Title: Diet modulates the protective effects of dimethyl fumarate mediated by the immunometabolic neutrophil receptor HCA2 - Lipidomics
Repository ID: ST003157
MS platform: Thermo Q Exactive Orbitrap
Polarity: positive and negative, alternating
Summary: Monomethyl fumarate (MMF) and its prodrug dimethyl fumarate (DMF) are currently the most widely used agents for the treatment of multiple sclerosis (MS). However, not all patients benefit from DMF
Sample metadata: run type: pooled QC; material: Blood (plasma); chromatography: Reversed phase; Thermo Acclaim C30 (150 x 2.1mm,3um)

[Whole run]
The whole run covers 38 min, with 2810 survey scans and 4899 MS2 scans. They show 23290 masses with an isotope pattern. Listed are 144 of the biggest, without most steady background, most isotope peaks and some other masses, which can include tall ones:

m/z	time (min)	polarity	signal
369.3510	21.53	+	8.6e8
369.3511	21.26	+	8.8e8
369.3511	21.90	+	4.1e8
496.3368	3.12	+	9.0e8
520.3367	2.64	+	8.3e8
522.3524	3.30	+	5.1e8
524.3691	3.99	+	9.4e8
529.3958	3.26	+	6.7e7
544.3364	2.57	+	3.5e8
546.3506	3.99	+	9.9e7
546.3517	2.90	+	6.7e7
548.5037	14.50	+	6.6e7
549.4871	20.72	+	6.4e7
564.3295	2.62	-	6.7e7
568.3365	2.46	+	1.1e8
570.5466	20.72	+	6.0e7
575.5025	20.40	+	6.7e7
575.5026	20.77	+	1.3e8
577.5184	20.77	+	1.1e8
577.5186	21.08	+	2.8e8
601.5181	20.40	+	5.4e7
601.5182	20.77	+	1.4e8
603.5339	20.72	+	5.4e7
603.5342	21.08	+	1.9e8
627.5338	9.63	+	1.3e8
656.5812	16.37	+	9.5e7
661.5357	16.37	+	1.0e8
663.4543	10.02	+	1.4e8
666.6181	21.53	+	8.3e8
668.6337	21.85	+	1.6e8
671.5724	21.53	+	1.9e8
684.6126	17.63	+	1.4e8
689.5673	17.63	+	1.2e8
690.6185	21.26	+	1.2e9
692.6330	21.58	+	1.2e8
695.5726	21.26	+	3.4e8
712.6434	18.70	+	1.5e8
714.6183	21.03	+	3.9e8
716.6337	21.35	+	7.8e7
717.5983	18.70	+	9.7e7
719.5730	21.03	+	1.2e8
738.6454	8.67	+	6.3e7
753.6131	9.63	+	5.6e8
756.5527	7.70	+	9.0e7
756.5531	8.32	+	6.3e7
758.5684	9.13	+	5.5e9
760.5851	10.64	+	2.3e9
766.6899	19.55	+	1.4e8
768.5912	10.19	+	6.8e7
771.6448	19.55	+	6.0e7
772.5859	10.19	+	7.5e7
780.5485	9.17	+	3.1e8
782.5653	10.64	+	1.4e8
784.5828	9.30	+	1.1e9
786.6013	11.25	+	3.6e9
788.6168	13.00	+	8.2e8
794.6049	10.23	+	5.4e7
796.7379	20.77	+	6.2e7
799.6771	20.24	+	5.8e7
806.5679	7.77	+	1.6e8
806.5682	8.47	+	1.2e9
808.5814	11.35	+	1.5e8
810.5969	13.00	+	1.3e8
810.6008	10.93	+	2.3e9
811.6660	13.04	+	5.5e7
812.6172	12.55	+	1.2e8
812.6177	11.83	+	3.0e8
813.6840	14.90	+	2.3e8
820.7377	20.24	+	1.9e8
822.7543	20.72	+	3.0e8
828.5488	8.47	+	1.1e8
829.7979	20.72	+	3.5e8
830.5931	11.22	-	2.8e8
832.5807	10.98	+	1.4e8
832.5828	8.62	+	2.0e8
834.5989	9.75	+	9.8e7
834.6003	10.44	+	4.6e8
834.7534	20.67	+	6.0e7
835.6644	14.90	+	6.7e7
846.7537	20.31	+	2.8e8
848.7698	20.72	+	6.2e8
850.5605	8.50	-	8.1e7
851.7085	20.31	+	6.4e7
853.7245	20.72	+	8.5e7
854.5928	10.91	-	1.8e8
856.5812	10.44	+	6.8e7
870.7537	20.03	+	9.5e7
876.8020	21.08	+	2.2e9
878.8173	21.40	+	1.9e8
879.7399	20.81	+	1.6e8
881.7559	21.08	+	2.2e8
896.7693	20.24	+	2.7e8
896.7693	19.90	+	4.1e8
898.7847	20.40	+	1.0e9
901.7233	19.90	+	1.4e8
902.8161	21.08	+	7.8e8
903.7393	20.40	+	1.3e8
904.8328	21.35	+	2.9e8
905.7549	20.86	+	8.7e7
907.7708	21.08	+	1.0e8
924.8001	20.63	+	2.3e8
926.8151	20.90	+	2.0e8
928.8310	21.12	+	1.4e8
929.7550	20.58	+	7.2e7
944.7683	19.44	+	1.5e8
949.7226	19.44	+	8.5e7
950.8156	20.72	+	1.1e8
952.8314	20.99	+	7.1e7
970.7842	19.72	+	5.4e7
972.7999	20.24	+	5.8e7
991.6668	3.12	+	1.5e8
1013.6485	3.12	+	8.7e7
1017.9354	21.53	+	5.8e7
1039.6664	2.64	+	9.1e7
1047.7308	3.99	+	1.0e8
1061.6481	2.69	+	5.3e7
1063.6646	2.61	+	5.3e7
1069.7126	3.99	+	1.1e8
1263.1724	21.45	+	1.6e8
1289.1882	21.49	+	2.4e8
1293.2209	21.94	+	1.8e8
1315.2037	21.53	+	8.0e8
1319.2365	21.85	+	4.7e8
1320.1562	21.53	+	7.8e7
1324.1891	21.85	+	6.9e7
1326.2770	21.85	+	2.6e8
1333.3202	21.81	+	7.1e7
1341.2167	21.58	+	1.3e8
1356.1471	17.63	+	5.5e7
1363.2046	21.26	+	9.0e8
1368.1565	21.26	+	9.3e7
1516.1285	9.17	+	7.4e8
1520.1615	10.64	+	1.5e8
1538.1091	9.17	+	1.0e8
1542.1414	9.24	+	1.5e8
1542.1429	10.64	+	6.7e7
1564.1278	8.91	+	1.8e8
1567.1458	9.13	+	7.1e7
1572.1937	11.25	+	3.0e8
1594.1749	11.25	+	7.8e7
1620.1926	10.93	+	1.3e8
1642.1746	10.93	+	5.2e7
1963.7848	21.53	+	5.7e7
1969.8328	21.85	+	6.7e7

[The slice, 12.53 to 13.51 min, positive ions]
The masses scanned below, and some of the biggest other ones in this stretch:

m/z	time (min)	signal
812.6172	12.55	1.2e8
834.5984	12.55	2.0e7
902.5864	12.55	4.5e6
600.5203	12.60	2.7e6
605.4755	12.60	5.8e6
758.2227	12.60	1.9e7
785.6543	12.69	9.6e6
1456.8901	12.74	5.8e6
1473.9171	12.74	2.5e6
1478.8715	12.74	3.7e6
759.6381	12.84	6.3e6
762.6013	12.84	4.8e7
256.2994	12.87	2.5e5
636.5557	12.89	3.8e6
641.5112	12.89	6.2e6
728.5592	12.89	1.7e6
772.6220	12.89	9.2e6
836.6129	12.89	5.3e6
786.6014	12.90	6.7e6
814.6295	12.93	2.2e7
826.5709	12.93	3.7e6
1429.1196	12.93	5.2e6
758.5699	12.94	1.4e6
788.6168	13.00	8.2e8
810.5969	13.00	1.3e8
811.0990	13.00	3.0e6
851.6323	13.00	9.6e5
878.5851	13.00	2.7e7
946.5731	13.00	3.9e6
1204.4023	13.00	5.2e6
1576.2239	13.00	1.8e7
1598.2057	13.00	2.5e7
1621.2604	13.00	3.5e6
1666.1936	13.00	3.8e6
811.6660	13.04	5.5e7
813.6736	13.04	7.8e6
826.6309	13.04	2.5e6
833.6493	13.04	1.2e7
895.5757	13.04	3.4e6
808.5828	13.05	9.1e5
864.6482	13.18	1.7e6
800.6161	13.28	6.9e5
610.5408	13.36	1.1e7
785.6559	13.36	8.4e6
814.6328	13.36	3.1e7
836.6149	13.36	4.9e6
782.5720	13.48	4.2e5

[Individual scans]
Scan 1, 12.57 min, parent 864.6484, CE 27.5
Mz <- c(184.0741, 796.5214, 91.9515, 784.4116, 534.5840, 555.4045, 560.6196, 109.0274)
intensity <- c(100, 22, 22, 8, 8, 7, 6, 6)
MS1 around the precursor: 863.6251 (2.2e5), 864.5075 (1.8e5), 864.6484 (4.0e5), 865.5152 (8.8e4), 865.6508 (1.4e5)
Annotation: Lipid: PC 42:5 (C50H90NO8P, [M+H]+).
Fragment ions:
- 184.0741 = C5H15NO4P+

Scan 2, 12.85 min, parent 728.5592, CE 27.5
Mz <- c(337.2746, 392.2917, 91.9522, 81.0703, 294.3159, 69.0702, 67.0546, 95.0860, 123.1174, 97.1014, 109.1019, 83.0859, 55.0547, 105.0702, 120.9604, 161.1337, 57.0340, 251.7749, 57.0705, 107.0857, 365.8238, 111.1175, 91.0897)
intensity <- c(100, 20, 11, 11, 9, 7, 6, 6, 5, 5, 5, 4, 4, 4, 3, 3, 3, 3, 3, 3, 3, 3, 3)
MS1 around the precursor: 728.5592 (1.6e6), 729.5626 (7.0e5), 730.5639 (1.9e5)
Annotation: The ion is C41H79NO7P+. Confidence 1.00. Class: Glycerophospholipids.
Fragment ions:
- 392.2917 = C20H43NO4P+
- 337.2746 = C21H37O3+
- 294.3159 = C20H40N+
- 123.1174 = C9H15+
- 109.1019 = C8H13+
- 97.1014 = C7H13+
- 95.0860 = C7H11+
- 83.0859 = C6H11+
- 81.0703 = C6H9+
- 69.0702 = C5H9+
- 67.0546 = C5H7+
- 55.0547 = C4H7+

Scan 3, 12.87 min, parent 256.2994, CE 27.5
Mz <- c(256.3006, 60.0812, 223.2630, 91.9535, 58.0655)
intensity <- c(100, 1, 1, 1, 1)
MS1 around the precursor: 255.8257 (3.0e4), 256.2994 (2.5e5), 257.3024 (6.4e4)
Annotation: The ion is C17H38N+. Confidence 0.97. Class: Organonitrogen compounds.
Fragment ions:
- 256.3006 = C17H38N+ precursor
- 60.0812 = C3H10N+
- 58.0655 = C3H8N+

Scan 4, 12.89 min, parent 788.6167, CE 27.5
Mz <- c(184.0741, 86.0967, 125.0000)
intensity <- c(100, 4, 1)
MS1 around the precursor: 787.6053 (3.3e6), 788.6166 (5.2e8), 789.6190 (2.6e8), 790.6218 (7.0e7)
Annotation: Ion C44H87NO8P+, likely [M+H]+ of C44H86NO8P; structure open. Confidence 0.99. Class: Glycerophospholipids.
Fragment ions:
- 184.0741 = C5H15NO4P+

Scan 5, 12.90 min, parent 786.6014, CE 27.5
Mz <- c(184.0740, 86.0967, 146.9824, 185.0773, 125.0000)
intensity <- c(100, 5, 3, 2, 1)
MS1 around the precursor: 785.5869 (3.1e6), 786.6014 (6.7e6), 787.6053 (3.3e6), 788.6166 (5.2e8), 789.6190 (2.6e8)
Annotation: The ion is C44H85NO8P+. Confidence 1.00. Class: Glycerophospholipids.
Fragment ions:
- 184.0740 = C5H15NO4P+
- 86.0967 = C5H12N+

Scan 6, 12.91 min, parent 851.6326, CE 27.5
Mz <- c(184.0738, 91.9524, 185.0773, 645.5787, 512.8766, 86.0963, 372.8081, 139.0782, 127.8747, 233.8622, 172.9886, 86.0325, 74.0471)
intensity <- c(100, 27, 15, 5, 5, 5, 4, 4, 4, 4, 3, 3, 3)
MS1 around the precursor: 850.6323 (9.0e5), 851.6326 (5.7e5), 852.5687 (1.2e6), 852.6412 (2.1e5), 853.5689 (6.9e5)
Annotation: Best ion formula, uncertain: C49H89NO8P+.

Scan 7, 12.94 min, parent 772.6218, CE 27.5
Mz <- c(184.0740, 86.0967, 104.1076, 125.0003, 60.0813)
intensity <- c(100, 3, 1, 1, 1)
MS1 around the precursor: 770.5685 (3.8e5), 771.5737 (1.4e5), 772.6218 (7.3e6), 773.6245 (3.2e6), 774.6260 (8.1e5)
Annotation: Lipid: PC O-36:2 (C44H86NO7P, [M+H]+).
Fragment ions:
- 184.0740 = C5H15NO4P+

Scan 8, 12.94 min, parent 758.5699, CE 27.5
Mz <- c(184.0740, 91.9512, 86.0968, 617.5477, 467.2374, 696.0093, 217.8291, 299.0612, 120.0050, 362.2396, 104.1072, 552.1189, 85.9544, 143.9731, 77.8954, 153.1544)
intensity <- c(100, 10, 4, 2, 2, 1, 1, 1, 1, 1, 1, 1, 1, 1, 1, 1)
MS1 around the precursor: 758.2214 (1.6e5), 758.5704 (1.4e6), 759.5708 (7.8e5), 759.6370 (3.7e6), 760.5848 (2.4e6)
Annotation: Fragments are those of a phosphatidylcholine. Mass fits PC 34:2, C42H80NO8P, as [M+H]+.
Fragment ions:
- 184.0740 = C5H15NO4P+
- 86.0968 = C5H12N+

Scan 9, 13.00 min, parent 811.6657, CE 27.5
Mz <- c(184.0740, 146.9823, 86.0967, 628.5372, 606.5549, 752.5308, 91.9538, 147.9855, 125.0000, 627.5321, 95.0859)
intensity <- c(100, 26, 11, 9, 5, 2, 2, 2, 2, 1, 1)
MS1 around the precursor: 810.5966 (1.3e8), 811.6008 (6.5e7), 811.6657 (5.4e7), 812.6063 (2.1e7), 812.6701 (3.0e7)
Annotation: Lipid SM 42:3;O2 (C47H91N2O6P, [M+H]+); chains and positions are not fixed. Confidence 0.99.
Fragment ions:
- 184.0740 = C5H15NO4P+
- 86.0967 = C5H12N+

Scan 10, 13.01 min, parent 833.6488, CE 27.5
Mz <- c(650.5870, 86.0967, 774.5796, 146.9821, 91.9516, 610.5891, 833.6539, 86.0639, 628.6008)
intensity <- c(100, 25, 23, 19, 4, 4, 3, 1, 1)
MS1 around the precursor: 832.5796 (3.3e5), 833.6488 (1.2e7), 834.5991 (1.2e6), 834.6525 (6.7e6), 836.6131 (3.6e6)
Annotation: Comes out with scan 9, and the two masses fit one molecule, C47H91N2O6P, as [M+H]+ there and [M+Na]+ here. The ion is then C47H91N2NaO6P+.
Fragment ions:
- 833.6539 = C47H91N2NaO6P+ precursor
- 774.5796 = C44H82NNaO6P+
- 146.9821 = C2H5NaO4P+
- 86.0967 = C5H12N+

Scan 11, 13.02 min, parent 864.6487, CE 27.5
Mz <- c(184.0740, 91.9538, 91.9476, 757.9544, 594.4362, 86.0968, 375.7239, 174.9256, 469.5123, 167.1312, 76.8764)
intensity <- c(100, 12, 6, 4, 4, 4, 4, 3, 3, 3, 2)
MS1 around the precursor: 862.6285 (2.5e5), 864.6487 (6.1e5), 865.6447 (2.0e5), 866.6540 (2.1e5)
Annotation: Fragments are those of a phosphatidylcholine. Mass fits PC 42:5, C50H90NO8P, as [M+H]+.
Fragment ions:
- 184.0740 = C5H15NO4P+

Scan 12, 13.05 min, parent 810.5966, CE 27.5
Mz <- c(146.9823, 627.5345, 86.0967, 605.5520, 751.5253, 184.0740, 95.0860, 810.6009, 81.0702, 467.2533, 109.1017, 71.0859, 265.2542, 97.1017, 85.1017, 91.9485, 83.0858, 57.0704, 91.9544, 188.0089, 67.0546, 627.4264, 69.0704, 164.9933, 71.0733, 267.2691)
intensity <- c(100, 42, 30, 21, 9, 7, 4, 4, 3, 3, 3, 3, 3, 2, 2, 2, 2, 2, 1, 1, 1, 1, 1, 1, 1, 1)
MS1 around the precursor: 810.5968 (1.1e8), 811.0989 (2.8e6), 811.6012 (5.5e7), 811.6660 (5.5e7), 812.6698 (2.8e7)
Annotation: Elutes with scan 4, and together they fit one molecule, C44H86NO8P, as [M+H]+ there and [M+Na]+ here. Lipid PC 36:1 (C44H86NO8P, [M+Na]+); chains and positions are not fixed. Another ion of the same compound would help confirm this. Confidence 0.92.
Fragment ions:
- 810.6009 = C44H86NNaO8P+ precursor
- 751.5253 = C41H77NaO8P+
- 146.9823 = C2H5NaO4P+
- 86.0967 = C5H12N+

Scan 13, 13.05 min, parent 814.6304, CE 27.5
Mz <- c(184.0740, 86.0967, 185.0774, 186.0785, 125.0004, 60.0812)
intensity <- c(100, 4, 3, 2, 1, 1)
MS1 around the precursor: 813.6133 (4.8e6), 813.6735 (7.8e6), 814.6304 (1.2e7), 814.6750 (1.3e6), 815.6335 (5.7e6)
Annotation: Level 3: PC 38:2 | C46H88NO8P | [M+H]+.
Fragment ions:
- 184.0740 = C5H15NO4P+
- 86.0967 = C5H12N+

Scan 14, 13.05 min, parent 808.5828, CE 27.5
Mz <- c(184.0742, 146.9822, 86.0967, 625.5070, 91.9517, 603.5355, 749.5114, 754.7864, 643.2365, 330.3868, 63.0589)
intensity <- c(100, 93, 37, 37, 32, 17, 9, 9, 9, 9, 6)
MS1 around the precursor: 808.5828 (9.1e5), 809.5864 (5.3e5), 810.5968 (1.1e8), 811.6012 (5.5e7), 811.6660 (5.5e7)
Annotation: The ion is C44H84NNaO8P+. Confidence 0.98. Class: Glycerophospholipids. Another ion of the same compound would help confirm this.
Fragment ions:
- 749.5114 = C41H75NaO8P+
- 146.9822 = C2H5NaO4P+
- 86.0967 = C5H12N+

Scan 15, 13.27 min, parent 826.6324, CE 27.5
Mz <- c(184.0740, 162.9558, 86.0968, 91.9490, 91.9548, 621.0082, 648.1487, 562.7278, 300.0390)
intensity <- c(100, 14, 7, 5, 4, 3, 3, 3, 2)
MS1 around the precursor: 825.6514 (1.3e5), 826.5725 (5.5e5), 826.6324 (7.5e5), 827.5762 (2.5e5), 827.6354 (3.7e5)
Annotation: The ion is C47H89NO8P+. Confidence 0.91. Class: Glycerophospholipids.
Fragment ions:
- 184.0740 = C5H15NO4P+
- 86.0968 = C5H12N+

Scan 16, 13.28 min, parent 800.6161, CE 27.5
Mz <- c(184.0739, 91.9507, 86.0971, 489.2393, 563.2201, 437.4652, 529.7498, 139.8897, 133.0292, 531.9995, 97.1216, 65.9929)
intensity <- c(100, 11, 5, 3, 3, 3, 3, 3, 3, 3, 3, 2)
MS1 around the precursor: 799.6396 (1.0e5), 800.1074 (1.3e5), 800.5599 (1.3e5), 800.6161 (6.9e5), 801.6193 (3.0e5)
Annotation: The ion is C45H87NO8P+. Confidence 0.98. Class: Glycerophospholipids. A better scan would help confirm this.
Fragment ions:
- 184.0739 = C5H15NO4P+
- 86.0971 = C5H12N+

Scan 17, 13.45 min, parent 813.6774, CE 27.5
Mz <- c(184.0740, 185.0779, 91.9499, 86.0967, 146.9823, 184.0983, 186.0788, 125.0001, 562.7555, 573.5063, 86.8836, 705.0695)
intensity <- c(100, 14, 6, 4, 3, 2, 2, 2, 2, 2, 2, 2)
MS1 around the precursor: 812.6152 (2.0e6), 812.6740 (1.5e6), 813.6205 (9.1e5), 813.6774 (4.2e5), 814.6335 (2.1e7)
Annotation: Ion C47H94N2O6P+, likely [M+H]+ of C47H93N2O6P; structure open. Confidence 0.96. Class: Sphingolipids.
Fragment ions:
- 184.0740 = C5H15NO4P+
- 86.0967 = C5H12N+

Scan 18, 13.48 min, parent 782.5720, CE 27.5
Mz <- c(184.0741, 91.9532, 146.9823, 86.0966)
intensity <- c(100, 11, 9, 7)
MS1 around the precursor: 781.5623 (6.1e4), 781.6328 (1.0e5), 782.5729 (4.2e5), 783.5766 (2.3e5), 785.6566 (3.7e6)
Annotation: Ion C44H81NO8P+, likely [M+H]+ of C44H80NO8P; structure open. Confidence 0.74. Class: Glycerophospholipids.
Fragment ions:
- 184.0741 = C5H15NO4P+
- 86.0966 = C5H12N+

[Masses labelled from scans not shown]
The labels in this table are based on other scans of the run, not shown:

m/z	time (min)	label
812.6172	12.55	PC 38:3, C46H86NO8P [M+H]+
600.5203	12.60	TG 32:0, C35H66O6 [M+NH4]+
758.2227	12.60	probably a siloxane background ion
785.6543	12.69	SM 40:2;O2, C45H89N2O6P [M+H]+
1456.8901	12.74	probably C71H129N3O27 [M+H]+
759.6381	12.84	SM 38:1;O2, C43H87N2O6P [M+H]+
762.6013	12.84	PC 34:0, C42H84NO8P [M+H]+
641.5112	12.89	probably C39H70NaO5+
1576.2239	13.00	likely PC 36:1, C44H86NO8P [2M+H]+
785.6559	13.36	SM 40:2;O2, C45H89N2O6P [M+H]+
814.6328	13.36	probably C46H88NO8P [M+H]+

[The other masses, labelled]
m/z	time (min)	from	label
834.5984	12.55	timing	probably [M+Na]+ of the molecule that gives 812.6172 (PC 38:3)
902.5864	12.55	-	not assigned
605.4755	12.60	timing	probably [M+Na]+ of the molecule that gives 600.5203 (TG 32:0)
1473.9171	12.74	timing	probably [M+NH4]+ of the molecule that gives 1456.8901 (C71H129N3O27)
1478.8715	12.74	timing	probably [M+Na]+ of the molecule that gives 1456.8901 (C71H129N3O27)
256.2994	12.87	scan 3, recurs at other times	C17H38N+ (perhaps background, or a peak's tail)
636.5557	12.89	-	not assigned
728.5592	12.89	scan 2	C41H79NO7P+
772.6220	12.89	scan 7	PC O-36:2, C44H86NO7P [M+H]+
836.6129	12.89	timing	probably [M+Na]+ of the molecule that gives 814.6295 (PC 38:2)
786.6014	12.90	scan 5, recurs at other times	C44H85NO8P+ (perhaps background, or a peak's tail)
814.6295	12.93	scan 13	PC 38:2, C46H88NO8P [M+H]+
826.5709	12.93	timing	probably [M+K]+ of the molecule that gives 810.5969 (likely PC 36:1)
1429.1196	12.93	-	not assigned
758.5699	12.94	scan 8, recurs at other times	PC 34:2, C42H80NO8P [M+H]+ (perhaps background, or a peak's tail)
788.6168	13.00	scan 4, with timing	probably [M+H]+ of the molecule that gives 810.5969 (likely PC 36:1)
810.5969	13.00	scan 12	likely PC 36:1, C44H86NO8P [M+Na]+
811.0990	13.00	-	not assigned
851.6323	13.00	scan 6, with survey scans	probably an isotope peak of 850.6311
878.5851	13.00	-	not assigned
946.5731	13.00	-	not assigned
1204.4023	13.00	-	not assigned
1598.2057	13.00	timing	probably [2M+Na]+ of the molecule that gives 810.5969 (likely PC 36:1)
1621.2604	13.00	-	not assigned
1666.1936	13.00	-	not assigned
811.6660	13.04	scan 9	SM 42:3;O2, C47H91N2O6P [M+H]+
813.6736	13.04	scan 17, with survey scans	probably an isotope peak of 811.6660, and not the ion that its scan alone suggests
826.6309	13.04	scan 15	C47H89NO8P+
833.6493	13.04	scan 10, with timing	probably [M+Na]+ of the molecule that gives 811.6660 (SM 42:3;O2)
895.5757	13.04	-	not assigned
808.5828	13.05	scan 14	probably C44H84NNaO8P+
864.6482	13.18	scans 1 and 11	PC 42:5, C50H90NO8P [M+H]+
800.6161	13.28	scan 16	probably C45H87NO8P+
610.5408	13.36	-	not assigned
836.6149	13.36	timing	probably [M+Na]+ of the molecule that gives 814.6328 (C46H88NO8P)
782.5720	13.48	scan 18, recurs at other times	probably C44H80NO8P [M+H]+ (perhaps background, or a peak's tail)

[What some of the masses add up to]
- At 12.55 min, 2 masses probably come from one molecule, PC 38:3 (C46H86NO8P): 812.6172 [M+H]+ and 834.5984 [M+Na]+.
- At 12.60 min, 2 masses probably come from one molecule, TG 32:0 (C35H66O6): 600.5203 [M+NH4]+ and 605.4755 [M+Na]+.
- At 12.74 min, 3 masses probably come from one molecule, C71H129N3O27: 1456.8901 [M+H]+, 1478.8715 [M+Na]+ and 1473.9171 [M+NH4]+.
- At 12.93 min, 2 masses probably come from one molecule, PC 38:2 (C46H88NO8P): 814.6295 [M+H]+ and 836.6129 [M+Na]+.
- At 13.00 min, 4 masses probably come from one molecule, likely PC 36:1 (C44H86NO8P): 810.5969 [M+Na]+, 788.6168 [M+H]+, 826.5709 [M+K]+ and 1598.2057 [2M+Na]+.
- At 13.04 min, 2 masses probably come from one molecule, SM 42:3;O2 (C47H91N2O6P): 811.6660 [M+H]+ and 833.6493 [M+Na]+.
- At 13.36 min, 2 masses probably come from one molecule, C46H88NO8P: 814.6328 [M+H]+ and 836.6149 [M+Na]+.